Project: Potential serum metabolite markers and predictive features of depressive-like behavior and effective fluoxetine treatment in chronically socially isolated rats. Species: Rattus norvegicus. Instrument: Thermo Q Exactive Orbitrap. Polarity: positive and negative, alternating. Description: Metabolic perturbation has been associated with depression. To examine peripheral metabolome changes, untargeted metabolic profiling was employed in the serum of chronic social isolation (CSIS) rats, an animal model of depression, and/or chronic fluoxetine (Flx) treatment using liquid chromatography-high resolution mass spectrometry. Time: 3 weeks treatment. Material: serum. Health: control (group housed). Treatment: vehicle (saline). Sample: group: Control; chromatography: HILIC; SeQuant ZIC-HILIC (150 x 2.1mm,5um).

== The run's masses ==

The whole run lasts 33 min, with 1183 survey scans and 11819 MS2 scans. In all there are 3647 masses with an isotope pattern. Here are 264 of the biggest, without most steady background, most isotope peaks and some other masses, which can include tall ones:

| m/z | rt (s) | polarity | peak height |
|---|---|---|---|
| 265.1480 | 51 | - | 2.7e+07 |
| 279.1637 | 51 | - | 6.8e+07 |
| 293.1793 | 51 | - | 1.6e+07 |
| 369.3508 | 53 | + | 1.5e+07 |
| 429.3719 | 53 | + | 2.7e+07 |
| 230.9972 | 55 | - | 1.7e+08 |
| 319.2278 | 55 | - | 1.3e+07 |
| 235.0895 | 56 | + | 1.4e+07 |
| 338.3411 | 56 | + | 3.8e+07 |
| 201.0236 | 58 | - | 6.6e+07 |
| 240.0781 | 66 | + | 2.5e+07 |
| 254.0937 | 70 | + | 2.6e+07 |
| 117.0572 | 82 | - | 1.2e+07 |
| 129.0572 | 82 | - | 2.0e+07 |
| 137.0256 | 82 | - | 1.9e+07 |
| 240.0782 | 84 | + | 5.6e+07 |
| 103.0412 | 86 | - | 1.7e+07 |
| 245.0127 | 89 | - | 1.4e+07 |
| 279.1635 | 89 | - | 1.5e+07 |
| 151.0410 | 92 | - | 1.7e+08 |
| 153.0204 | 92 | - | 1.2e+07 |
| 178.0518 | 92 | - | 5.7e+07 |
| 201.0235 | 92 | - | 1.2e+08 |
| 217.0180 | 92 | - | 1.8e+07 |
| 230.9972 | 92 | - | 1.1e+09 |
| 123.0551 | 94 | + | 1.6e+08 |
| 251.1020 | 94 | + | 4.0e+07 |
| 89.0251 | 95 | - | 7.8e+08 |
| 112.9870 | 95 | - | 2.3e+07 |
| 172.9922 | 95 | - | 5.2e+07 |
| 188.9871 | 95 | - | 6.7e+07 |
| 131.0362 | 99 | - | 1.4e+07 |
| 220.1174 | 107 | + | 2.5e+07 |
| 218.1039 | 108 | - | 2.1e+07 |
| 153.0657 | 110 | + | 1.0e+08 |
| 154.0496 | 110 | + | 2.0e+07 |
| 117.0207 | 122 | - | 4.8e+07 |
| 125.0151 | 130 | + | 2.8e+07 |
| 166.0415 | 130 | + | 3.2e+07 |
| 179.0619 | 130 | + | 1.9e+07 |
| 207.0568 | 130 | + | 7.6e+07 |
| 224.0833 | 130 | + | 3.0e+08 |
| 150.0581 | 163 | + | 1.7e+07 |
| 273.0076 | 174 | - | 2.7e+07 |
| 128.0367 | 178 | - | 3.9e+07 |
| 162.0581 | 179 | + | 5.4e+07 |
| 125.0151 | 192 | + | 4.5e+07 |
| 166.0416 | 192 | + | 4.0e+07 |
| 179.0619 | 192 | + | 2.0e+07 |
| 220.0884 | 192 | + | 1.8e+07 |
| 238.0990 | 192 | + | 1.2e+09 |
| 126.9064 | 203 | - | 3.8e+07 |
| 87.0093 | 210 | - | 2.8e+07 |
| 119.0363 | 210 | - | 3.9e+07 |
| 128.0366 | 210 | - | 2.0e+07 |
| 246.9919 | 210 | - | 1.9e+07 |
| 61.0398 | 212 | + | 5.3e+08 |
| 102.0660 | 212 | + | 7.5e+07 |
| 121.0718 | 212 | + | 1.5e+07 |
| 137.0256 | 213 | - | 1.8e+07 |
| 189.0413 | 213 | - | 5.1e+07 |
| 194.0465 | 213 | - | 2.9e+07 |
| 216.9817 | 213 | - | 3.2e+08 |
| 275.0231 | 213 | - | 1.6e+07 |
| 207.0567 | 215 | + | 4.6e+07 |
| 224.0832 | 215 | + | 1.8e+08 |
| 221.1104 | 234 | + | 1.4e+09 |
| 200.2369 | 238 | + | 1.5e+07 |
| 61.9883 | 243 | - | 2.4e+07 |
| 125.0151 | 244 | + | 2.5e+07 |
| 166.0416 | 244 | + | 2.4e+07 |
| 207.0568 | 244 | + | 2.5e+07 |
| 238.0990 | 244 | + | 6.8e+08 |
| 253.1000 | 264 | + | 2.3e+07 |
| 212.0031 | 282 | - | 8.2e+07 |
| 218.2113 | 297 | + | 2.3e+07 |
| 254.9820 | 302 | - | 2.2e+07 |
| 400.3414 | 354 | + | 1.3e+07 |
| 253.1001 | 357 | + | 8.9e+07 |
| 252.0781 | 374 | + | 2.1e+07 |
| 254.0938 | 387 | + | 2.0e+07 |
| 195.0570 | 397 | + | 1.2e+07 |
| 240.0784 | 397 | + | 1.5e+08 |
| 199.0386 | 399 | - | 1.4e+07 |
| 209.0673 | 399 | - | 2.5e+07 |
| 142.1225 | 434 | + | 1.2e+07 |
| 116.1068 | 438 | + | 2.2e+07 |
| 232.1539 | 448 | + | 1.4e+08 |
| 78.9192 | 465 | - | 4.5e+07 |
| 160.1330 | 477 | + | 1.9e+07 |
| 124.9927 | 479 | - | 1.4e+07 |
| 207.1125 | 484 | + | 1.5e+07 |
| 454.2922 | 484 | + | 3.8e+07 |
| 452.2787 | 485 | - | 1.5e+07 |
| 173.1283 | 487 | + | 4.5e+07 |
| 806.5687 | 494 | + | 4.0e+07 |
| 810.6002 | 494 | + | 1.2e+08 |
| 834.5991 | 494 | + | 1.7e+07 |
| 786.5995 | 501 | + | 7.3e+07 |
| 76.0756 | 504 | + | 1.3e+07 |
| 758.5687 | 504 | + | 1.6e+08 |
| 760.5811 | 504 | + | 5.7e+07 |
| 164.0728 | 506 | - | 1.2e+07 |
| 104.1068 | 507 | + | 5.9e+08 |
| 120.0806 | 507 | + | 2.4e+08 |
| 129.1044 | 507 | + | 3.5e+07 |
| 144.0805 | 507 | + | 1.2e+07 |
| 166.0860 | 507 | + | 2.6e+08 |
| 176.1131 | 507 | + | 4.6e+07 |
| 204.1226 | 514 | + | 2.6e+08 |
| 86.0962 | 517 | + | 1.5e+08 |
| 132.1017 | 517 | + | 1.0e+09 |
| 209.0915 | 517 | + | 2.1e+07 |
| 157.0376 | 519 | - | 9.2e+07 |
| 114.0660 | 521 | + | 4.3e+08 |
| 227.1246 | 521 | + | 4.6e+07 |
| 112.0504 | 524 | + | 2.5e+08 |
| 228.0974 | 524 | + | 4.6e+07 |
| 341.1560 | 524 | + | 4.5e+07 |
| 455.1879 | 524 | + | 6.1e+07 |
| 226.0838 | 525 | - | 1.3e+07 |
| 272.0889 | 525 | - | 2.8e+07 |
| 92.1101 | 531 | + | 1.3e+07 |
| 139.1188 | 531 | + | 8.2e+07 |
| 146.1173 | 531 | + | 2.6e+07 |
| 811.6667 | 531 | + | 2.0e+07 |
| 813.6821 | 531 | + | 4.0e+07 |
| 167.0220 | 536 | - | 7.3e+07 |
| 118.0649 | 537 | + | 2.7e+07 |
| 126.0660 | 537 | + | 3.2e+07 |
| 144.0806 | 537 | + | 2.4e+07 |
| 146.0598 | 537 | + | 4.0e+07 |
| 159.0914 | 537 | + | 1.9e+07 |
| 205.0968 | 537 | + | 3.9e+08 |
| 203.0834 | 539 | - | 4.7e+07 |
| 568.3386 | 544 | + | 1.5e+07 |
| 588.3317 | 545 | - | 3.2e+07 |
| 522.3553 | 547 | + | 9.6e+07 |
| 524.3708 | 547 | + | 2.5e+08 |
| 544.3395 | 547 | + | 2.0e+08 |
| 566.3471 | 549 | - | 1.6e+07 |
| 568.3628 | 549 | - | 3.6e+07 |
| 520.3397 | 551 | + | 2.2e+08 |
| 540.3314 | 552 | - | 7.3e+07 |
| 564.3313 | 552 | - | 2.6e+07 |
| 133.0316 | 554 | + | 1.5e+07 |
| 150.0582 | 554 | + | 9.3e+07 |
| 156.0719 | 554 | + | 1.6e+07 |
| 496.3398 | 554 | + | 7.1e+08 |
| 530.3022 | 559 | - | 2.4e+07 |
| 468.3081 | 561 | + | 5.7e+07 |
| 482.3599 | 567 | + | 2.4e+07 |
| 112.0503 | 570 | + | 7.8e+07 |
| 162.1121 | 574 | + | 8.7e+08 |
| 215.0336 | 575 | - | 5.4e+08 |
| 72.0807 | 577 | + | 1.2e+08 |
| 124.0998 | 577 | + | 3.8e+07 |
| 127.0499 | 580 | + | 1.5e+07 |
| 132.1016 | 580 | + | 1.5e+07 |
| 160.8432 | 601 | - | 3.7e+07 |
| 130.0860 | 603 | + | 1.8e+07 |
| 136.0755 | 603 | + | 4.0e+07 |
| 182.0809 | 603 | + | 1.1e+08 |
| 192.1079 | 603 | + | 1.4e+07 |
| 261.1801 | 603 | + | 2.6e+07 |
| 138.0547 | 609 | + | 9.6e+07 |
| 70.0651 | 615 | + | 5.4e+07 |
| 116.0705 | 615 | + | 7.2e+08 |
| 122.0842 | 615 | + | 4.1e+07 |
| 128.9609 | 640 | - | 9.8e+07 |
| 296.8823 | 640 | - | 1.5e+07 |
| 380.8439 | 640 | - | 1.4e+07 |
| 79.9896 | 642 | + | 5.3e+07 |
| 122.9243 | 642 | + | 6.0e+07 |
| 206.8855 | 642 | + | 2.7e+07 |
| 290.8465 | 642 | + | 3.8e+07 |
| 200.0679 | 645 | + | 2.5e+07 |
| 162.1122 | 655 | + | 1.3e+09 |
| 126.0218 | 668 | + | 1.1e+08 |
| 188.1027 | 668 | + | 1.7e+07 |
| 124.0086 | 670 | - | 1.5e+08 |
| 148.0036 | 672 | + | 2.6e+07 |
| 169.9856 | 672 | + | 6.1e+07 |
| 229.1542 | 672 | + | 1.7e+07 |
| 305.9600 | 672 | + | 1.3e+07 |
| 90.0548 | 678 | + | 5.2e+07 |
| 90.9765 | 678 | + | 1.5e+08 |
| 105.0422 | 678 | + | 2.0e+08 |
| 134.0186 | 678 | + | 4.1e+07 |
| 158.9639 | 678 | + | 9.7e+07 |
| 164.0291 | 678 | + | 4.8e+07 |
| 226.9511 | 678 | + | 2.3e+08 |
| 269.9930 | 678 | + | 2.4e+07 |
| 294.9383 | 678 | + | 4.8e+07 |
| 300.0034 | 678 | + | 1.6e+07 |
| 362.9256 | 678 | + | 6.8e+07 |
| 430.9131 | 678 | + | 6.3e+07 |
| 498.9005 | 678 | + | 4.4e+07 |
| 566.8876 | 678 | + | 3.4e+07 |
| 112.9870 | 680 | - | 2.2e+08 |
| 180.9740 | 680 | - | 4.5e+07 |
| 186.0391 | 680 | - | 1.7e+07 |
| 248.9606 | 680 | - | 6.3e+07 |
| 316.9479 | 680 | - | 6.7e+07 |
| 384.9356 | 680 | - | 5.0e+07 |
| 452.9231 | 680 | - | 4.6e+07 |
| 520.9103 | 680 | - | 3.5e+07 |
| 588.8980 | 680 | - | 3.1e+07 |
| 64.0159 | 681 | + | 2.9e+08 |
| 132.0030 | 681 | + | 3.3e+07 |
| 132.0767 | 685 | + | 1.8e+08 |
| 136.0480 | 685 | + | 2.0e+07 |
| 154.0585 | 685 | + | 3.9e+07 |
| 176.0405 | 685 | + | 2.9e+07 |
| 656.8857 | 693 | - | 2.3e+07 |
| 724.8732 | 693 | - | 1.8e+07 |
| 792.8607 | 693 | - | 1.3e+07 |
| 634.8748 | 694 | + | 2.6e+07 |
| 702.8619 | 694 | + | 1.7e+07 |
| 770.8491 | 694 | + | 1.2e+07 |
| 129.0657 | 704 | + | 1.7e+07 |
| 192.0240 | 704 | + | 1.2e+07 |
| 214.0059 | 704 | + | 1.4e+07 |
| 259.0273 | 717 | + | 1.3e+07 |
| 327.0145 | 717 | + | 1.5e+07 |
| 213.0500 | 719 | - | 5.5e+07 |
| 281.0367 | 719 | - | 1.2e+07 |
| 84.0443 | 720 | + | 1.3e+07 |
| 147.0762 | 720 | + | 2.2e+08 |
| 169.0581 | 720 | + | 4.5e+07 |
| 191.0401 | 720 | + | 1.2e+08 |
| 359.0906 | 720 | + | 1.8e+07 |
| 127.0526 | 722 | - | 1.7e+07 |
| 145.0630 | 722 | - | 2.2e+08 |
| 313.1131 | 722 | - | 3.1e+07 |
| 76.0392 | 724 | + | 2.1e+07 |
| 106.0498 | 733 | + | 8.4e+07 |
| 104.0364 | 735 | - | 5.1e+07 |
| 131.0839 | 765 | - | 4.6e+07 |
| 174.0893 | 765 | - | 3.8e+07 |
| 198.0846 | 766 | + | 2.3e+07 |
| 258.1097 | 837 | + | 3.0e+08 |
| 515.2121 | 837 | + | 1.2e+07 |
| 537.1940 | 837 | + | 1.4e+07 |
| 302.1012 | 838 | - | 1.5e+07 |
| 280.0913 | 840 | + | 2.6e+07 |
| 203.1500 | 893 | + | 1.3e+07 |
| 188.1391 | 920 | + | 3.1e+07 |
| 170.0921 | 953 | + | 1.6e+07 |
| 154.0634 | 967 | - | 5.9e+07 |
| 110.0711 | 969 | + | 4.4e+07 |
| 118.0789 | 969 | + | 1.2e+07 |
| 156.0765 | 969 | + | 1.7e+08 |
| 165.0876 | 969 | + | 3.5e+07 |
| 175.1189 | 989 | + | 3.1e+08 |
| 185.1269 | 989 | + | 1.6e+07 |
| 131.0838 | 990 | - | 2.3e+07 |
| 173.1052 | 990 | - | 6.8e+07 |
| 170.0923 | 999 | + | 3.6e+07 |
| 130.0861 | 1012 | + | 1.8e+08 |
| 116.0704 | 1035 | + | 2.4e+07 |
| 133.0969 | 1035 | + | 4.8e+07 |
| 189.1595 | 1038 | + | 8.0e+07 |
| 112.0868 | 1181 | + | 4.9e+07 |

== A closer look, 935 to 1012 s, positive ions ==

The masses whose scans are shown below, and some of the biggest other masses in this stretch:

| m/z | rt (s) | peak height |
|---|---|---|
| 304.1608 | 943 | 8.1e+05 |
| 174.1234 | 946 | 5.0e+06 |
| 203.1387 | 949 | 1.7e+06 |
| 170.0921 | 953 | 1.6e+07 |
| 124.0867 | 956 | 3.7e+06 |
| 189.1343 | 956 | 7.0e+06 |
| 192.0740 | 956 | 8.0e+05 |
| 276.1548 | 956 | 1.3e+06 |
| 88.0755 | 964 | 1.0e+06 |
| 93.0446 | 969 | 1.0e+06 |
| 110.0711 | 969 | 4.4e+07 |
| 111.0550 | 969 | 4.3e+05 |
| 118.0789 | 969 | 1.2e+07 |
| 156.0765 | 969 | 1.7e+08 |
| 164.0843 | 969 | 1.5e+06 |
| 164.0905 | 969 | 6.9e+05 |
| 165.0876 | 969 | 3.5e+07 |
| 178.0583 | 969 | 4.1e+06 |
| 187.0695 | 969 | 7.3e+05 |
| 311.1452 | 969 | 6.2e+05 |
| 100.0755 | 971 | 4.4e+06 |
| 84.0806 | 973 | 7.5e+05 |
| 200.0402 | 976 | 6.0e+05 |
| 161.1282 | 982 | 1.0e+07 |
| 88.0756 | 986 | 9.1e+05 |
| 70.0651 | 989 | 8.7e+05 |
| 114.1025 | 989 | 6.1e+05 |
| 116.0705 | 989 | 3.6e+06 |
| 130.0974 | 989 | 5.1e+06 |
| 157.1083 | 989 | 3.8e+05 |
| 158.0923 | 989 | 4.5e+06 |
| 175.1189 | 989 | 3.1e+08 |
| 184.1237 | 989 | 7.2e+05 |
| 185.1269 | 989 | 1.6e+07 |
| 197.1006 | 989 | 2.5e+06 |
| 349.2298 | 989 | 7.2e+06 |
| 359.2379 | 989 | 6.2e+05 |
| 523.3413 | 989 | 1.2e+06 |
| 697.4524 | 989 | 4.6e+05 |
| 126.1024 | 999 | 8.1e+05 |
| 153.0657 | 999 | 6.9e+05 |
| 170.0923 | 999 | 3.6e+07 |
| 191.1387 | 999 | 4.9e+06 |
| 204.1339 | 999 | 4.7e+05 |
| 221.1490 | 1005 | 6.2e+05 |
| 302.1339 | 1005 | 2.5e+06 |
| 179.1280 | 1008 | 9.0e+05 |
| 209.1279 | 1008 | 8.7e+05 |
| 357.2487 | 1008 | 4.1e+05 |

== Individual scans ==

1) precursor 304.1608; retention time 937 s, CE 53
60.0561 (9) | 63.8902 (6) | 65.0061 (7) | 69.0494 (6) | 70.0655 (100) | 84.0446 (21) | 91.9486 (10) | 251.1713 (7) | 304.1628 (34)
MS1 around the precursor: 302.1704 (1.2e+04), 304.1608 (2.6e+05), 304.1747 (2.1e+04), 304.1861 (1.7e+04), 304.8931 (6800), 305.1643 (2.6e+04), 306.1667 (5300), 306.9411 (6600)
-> C11H22N5O5+; most likely C11H21N5O5 as [M+H]+. No structure assigned.
Assigned peaks:
70.0655: C4H8N+
84.0446: C4H6NO+
304.1628: precursor

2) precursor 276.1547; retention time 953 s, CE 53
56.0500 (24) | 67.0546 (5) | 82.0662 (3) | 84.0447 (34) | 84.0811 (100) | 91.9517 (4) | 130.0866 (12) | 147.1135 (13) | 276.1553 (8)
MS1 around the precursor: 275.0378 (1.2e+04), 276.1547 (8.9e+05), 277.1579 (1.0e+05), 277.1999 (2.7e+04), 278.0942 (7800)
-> C11H22N3O5+; most likely C11H21N3O5 as [M+H]+. No structure assigned.
Ranked candidates for C11H21N3O5 [M+H]+:
gamma-Glutamyllysine, NCCCCC(NC(=O)CCC(N)C(=O)O)C(=O)O: 0.22
lysylglutamic acid, NCCCCC(N)C(=O)NC(CCC(=O)O)C(=O)O: 0.10
H-Glu-Lys-OH, NCCCCC(NC(=O)C(N)CCC(=O)O)C(=O)O: 0.04
NC(CCCCNC(=O)CCC(N)C(=O)O)C(=O)O: 0.04
none of these: 0.60
Assigned peaks:
56.0500: C3H6N+
67.0546: C5H7+
84.0447: C4H6NO+
84.0811: C5H10N+
130.0866: C6H12NO2+
147.1135: C6H15N2O2+
276.1553: precursor

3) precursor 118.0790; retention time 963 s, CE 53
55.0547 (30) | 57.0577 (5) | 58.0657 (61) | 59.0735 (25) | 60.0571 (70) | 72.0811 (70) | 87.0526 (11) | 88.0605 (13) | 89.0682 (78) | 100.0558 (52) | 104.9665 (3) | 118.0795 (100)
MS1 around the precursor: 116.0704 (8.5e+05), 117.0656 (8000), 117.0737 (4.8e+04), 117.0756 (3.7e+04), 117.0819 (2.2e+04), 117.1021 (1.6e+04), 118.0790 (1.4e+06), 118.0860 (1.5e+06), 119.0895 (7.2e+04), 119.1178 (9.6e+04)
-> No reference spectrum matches. No confident formula. The spectrum may be mixed.

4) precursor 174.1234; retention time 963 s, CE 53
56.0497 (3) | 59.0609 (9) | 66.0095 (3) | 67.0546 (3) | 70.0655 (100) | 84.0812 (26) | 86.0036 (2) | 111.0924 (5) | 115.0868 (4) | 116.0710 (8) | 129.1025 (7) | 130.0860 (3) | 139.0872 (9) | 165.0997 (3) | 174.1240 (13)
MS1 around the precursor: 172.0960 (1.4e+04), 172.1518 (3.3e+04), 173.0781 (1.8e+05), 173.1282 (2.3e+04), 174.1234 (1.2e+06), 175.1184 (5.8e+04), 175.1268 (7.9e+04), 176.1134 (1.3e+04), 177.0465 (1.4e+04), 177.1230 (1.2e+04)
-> Tentatively NIO, CC(=N)NCCCC(N)C(=O)O (C7H15N3O2, [M+H]+).
Ranked candidates for C7H15N3O2 [M+H]+:
NIO, CC(=N)NCCCC(N)C(=O)O: 0.60
5-amino-2-(2-aminoethylideneamino)pentanoic acid, NCC=NC(CCCN)C(=O)O: 0.03
none of these: 0.37
Assigned peaks:
59.0609: C2H7N2+
70.0655: C4H8N+
84.0812: C5H10N+ (loss of C2H6N2O2)
111.0924: C6H11N2+ (loss of CH5NO2)
115.0868: C5H11N2O+ (loss of C2H5NO)
116.0710: C5H10NO2+ (loss of C2H6N2)
129.1025: C6H13N2O+ (loss of CH3NO)
139.0872: C7H11N2O+ (loss of H2O + NH3)
174.1240: precursor

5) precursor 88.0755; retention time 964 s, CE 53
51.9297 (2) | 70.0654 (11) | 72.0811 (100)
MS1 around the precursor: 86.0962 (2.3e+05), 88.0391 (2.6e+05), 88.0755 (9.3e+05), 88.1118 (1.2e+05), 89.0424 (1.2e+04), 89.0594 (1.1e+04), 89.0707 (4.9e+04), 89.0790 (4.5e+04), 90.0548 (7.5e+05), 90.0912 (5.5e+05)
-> C4H10NO+; most likely C4H9NO as [M+H]+. No structure assigned.

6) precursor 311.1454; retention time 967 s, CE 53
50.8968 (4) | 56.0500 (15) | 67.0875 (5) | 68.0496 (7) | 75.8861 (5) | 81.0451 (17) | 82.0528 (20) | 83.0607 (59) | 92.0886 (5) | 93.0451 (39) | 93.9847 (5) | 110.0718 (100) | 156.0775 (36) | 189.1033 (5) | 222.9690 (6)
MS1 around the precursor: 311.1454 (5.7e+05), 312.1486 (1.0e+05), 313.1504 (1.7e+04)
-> Composition C12H19N6O4+; not identified further.
Assigned peaks:
56.0500: C3H6N+
68.0496: C4H6N+
81.0451: C4H5N2+
83.0607: C4H7N2+
93.0451: C5H5N2+
110.0718: C5H8N3+
156.0775: C6H10N3O2+

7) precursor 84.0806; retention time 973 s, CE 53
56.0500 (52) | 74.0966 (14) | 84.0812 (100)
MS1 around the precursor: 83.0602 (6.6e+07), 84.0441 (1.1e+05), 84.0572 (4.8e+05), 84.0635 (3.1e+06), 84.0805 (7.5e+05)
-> Composition C5H10N+; not identified further. Possibly formed in the source.
Assigned peaks:
56.0500: C3H6N+ (loss of C2H4)
84.0812: precursor

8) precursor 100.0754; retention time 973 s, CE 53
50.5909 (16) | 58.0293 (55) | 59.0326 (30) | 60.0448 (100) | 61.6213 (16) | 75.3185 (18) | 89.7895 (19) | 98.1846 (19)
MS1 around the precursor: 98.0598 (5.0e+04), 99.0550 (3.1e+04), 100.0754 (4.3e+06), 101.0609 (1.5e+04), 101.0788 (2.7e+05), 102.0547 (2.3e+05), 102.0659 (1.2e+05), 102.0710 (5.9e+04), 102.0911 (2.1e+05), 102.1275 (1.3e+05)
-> Composition C5H10NO+; not identified further.
Assigned peaks:
58.0293: C2H4NO+ (loss of C3H6)
60.0448: C2H6NO+ (loss of C3H4)

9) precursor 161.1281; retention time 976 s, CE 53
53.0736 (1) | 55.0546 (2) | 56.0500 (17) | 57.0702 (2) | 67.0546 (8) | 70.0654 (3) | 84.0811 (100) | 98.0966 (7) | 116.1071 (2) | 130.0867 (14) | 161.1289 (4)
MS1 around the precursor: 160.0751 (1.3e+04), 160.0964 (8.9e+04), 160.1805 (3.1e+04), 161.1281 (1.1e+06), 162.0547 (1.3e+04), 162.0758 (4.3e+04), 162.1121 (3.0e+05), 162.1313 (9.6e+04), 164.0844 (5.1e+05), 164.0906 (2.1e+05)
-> Level 2: N-Methyllysine | C7H16N2O2 | [M+H]+ | CNCCCCC(N)C(=O)O.
Assigned peaks:
55.0546: C4H7+
56.0500: C3H6N+
67.0546: C5H7+
70.0654: C4H8N+ (loss of C3H9NO2)
84.0811: C5H10N+ (loss of C2H7NO2)
98.0966: C6H12N+ (loss of CH5NO2)
116.1071: C6H14NO+ (loss of CH3NO)
130.0867: C6H12NO2+ (loss of CH5N)
161.1289: precursor

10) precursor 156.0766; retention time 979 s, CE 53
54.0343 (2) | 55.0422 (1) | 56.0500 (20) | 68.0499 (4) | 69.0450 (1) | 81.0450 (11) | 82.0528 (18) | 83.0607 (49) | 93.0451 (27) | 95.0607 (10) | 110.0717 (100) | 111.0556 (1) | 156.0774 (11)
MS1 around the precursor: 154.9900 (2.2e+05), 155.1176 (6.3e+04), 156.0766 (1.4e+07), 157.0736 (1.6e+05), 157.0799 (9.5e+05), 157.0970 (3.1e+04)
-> [M+H]+, C6H9N3O2, NC(Cc1cnc[nH]1)C(=O)O, histidine [level 2].
Assigned peaks:
56.0500: C3H6N+
68.0499: C4H6N+ (loss of C2H4N2O2)
81.0450: C4H5N2+ (loss of C2H5NO2)
83.0607: C4H7N2+ (loss of C2H3NO2)
93.0451: C5H5N2+ (loss of CH5NO2)
95.0607: C5H7N2+ (loss of CH3NO2)
110.0717: C5H8N3+ histidine immonium
111.0556: C5H7N2O+ (loss of CH3NO)
156.0774: precursor

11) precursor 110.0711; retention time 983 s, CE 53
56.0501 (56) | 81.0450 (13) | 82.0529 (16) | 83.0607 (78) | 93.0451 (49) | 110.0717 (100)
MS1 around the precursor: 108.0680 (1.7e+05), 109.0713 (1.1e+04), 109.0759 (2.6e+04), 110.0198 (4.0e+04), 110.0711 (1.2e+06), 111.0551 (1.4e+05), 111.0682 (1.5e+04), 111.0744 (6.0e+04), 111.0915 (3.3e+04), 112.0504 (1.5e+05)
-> Elutes with scan 10, which has this ion among its fragments, so it may be a piece broken off in the ion source. Without that clue: Composition C5H8N3+; not identified further. Possibly formed in the source.
Assigned peaks:
56.0501: C3H6N+ (loss of C2H2N2)
81.0450: C4H5N2+ (loss of CH3N)
83.0607: C4H7N2+ (loss of HCN)
93.0451: C5H5N2+ (loss of NH3)
110.0717: precursor

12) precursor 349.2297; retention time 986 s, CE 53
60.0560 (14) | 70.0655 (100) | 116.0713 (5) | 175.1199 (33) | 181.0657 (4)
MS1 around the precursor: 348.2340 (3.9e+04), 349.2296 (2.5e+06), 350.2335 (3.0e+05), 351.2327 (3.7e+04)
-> Composition C12H29N8O4+; not identified further. Class: Carboxylic acids and derivatives.
Assigned peaks:
70.0655: C4H8N+
116.0713: C5H10NO2+
175.1199: C6H15N4O2+

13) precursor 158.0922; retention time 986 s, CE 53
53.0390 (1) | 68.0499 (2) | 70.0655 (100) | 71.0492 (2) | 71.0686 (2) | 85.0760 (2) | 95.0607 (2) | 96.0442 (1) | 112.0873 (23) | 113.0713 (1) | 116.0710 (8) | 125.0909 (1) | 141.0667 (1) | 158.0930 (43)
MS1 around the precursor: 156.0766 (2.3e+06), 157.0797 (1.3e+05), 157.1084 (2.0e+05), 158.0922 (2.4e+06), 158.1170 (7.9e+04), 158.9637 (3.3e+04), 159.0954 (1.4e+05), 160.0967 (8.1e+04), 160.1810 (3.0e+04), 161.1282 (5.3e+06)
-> C6H12N3O2+; most likely C6H11N3O2 as [M+H]+. No structure assigned. Class: Carboxylic acids and derivatives.
Ranked candidates for C6H11N3O2 [M+H]+:
2-amino-5-(cyanoamino)pentanoic acid, N#CNCCCC(N)C(=O)O: 0.30
NC1=NCCCC(C(=O)O)N1: 0.23
2-amino-2-(propyliminomethylimino)acetic acid, CCCN=CN=C(N)C(=O)O: 0.04
none of these: 0.43
Assigned peaks:
70.0655: C4H8N+ (loss of C2H4N2O2)
112.0873: C5H10N3+ (loss of CH2O2)
116.0710: C5H10NO2+ (loss of CH2N2)
158.0930: precursor

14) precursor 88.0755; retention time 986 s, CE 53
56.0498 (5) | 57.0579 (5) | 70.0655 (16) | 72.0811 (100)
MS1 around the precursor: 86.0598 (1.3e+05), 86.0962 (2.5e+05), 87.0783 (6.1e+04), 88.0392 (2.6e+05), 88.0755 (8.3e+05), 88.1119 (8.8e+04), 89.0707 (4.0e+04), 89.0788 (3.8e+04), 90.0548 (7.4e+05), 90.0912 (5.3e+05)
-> C4H10NO+; most likely C4H9NO as [M+H]+. No structure assigned.

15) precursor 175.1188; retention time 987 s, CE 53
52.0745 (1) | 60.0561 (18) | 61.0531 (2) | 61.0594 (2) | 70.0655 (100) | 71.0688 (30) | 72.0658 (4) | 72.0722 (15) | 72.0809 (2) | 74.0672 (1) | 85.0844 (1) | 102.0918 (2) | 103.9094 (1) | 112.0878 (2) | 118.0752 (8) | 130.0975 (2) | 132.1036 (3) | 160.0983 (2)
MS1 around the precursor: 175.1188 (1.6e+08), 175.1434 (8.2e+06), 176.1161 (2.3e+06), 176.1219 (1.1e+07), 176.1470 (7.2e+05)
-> Tentatively Arginine, NC(N)=NCCCC(N)C(=O)O (C6H14N4O2, [M+H]+). Class: Carboxylic acids and derivatives.
Ranked candidates for C6H14N4O2 [M+H]+:
Arginine, NC(N)=NCCCC(N)C(=O)O: 0.55
none of these: 0.45
Assigned peaks:
70.0655: C4H8N+

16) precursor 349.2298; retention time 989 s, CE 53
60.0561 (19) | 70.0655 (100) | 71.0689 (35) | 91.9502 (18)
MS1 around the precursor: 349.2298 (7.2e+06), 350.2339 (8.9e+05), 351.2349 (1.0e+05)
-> Appears at about the same time as scan 15, and together they fit one molecule, C6H14N4O2, as [M+H]+ there and [2M+H]+ here. [2M+H]+ of C6H14N4O2, probably Arginine, NC(N)=NCCCC(N)C(=O)O. This ion alone may not settle the call.
Assigned peaks:
70.0655: C4H8N+

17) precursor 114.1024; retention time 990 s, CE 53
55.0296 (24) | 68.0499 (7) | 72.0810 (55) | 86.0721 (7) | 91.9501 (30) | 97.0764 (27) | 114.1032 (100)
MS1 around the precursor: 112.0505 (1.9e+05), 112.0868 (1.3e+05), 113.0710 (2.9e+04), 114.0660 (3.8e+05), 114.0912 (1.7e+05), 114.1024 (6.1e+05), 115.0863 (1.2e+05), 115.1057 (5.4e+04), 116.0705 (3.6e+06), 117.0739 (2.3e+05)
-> C5H12N3+; most likely C5H11N3 as [M+H]+. No structure assigned.
Ranked candidates for C5H11N3 [M+H]+:
pyrrolidine-1-carboximidamide, N=C(N)N1CCCC1: 0.25
none of these: 0.75
Assigned peaks:
55.0296: C2H3N2+ (loss of C3H9N)
68.0499: C4H6N+ (loss of CH6N2)
72.0810: C4H10N+ (loss of CH2N2)
86.0721: C3H8N3+ (loss of C2H4)
97.0764: C5H9N2+ (loss of NH3)
114.1032: precursor

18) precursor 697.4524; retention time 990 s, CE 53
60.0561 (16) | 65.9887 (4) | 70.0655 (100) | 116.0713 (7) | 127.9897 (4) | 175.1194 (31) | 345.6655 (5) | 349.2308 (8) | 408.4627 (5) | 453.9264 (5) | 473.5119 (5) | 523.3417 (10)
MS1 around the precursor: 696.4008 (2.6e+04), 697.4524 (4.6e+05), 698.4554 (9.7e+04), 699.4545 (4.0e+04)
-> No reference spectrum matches. No confident formula.

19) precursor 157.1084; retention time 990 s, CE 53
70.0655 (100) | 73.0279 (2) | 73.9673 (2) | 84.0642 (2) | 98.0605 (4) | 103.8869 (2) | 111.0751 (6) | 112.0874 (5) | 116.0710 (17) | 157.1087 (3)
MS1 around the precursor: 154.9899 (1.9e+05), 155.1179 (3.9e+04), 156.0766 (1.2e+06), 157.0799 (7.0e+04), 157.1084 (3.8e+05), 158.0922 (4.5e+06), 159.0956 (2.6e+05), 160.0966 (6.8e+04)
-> Elutes with scan 16, and together they fit one molecule, C6H14N4O2, as [2M+H]+ there and [M+H-H2O]+ here. That would make the ion C6H13N4O+.
Assigned peaks:
70.0655: C4H8N+ (loss of C2H5N3O)
112.0874: C5H10N3+ (loss of CH3NO)
157.1087: precursor

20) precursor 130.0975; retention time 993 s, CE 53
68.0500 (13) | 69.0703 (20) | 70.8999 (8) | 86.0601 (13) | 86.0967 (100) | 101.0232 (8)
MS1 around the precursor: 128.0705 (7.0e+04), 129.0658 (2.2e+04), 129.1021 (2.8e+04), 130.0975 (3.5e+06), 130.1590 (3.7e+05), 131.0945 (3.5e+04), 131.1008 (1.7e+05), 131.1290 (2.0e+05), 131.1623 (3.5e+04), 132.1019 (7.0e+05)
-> Best ion formula, uncertain: C5H12N3O+.

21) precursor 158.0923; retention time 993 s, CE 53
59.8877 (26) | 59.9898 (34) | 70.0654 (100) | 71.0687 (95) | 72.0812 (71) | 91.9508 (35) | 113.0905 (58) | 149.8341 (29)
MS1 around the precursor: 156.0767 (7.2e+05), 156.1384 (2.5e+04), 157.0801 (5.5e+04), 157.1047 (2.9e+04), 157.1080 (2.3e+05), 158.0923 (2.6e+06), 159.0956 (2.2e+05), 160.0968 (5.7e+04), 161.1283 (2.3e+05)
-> Appears at about the same time as scan 16, and together they fit one molecule, C6H14N4O2, as [2M+H]+ there and [M+H-NH3]+ here. So this ion is probably C6H12N3O2+.

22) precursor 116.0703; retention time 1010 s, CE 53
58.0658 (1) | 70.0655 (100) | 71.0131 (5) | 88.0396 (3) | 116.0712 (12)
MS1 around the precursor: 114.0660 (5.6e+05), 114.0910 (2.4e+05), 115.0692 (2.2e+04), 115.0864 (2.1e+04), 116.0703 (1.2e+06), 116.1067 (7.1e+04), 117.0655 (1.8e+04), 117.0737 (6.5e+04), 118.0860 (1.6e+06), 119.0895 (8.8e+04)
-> Composition C5H10NO2+; not identified further. Possibly formed in the source.
Assigned peaks:
70.0655: C4H8N+ (loss of CH2O2)
71.0131: C3H3O2+ (loss of C2H7N)
116.0712: precursor

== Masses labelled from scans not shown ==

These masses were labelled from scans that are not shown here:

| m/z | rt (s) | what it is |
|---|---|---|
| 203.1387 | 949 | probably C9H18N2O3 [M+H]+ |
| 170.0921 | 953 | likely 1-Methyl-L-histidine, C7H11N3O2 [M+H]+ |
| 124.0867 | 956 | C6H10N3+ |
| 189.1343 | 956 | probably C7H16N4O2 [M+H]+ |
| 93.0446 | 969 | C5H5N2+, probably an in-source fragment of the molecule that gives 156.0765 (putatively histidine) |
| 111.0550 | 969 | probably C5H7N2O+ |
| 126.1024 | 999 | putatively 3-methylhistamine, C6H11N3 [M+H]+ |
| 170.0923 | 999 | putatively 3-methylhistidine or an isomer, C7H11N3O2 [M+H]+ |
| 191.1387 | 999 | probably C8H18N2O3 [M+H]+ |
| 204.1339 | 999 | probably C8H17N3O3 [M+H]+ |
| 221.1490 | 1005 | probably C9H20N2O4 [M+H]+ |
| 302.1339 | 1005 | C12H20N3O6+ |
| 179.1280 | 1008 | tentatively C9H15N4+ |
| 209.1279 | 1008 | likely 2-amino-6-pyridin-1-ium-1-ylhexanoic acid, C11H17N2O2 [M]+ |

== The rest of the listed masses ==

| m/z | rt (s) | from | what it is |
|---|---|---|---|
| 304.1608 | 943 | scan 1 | probably C11H21N5O5 [M+H]+ |
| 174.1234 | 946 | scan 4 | tentatively NIO, C7H15N3O2 [M+H]+ |
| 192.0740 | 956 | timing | probably [M+Na]+ of the molecule that gives 170.0921 (likely 1-Methyl-L-histidine) |
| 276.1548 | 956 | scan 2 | probably C11H21N3O5 [M+H]+ |
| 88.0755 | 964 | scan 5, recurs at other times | probably C4H9NO [M+H]+ (perhaps background, or a peak's tail) |
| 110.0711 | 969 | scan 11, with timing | C5H8N3+, probably an in-source fragment of the molecule that gives 156.0765 (putatively histidine) |
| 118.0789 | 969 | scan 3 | no label |
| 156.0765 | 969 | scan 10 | putatively histidine, C6H9N3O2 [M+H]+ |
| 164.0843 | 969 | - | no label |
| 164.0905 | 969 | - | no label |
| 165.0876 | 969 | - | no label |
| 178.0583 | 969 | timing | probably [M+Na]+ of the molecule that gives 156.0765 (putatively histidine) |
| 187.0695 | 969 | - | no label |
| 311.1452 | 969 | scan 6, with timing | probably [2M+H]+ of the molecule that gives 156.0765 (putatively histidine) |
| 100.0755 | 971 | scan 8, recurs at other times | C5H10NO+ (perhaps background, or a peak's tail) |
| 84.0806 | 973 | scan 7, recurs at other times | C5H10N+ (perhaps background, or a peak's tail) |
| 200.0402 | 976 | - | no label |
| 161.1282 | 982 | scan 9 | putatively N-Methyllysine, C7H16N2O2 [M+H]+ |
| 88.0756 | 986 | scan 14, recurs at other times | probably C4H9NO [M+H]+ (perhaps background, or a peak's tail) |
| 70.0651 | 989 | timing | probably an in-source fragment of the molecule that gives 349.2298 (likely Arginine) |
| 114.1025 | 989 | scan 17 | probably C5H11N3 [M+H]+ |
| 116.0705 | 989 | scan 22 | C5H10NO2+ |
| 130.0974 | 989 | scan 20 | tentatively C5H12N3O+ |
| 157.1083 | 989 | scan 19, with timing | probably [M+H-H2O]+ of the molecule that gives 349.2298 (likely Arginine) |
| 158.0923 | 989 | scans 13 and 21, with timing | probably [M+H-NH3]+ of the molecule that gives 349.2298 (likely Arginine) |
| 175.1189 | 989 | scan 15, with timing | probably [M+H]+ of the molecule that gives 349.2298 (likely Arginine) |
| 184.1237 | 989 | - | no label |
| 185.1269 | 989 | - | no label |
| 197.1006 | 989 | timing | probably [M+Na]+ of the molecule that gives 349.2298 (likely Arginine) |
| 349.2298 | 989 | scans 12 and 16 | likely Arginine, C6H14N4O2 [2M+H]+ |
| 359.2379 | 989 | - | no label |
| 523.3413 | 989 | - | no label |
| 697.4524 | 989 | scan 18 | no label |
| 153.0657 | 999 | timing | probably [M+H-NH3]+ of the molecule that gives 170.0923 (putatively 3-methylhistidine or an isomer) |
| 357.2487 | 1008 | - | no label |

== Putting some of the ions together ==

- At 953 s, 2 masses probably come from one molecule, likely 1-Methyl-L-histidine (C7H11N3O2): 170.0921 [M+H]+ and 192.0740 [M+Na]+.
- At 969 s, 5 masses probably come from one molecule, putatively histidine (C6H9N3O2): 156.0765 [M+H]+, 178.0583 [M+Na]+, 311.1452 [2M+H]+, 93.0446 fragment and 110.0711 fragment.
- At 989 s, 6 masses probably come from one molecule, likely Arginine (C6H14N4O2): 349.2298 [2M+H]+, 175.1189 [M+H]+, 197.1006 [M+Na]+, 157.1083 [M+H-H2O]+, 158.0923 [M+H-NH3]+ and 70.0651 fragment.
- At 999 s, 2 masses probably come from one molecule, putatively 3-methylhistidine or an isomer (C7H11N3O2): 170.0923 [M+H]+ and 153.0657 [M+H-NH3]+.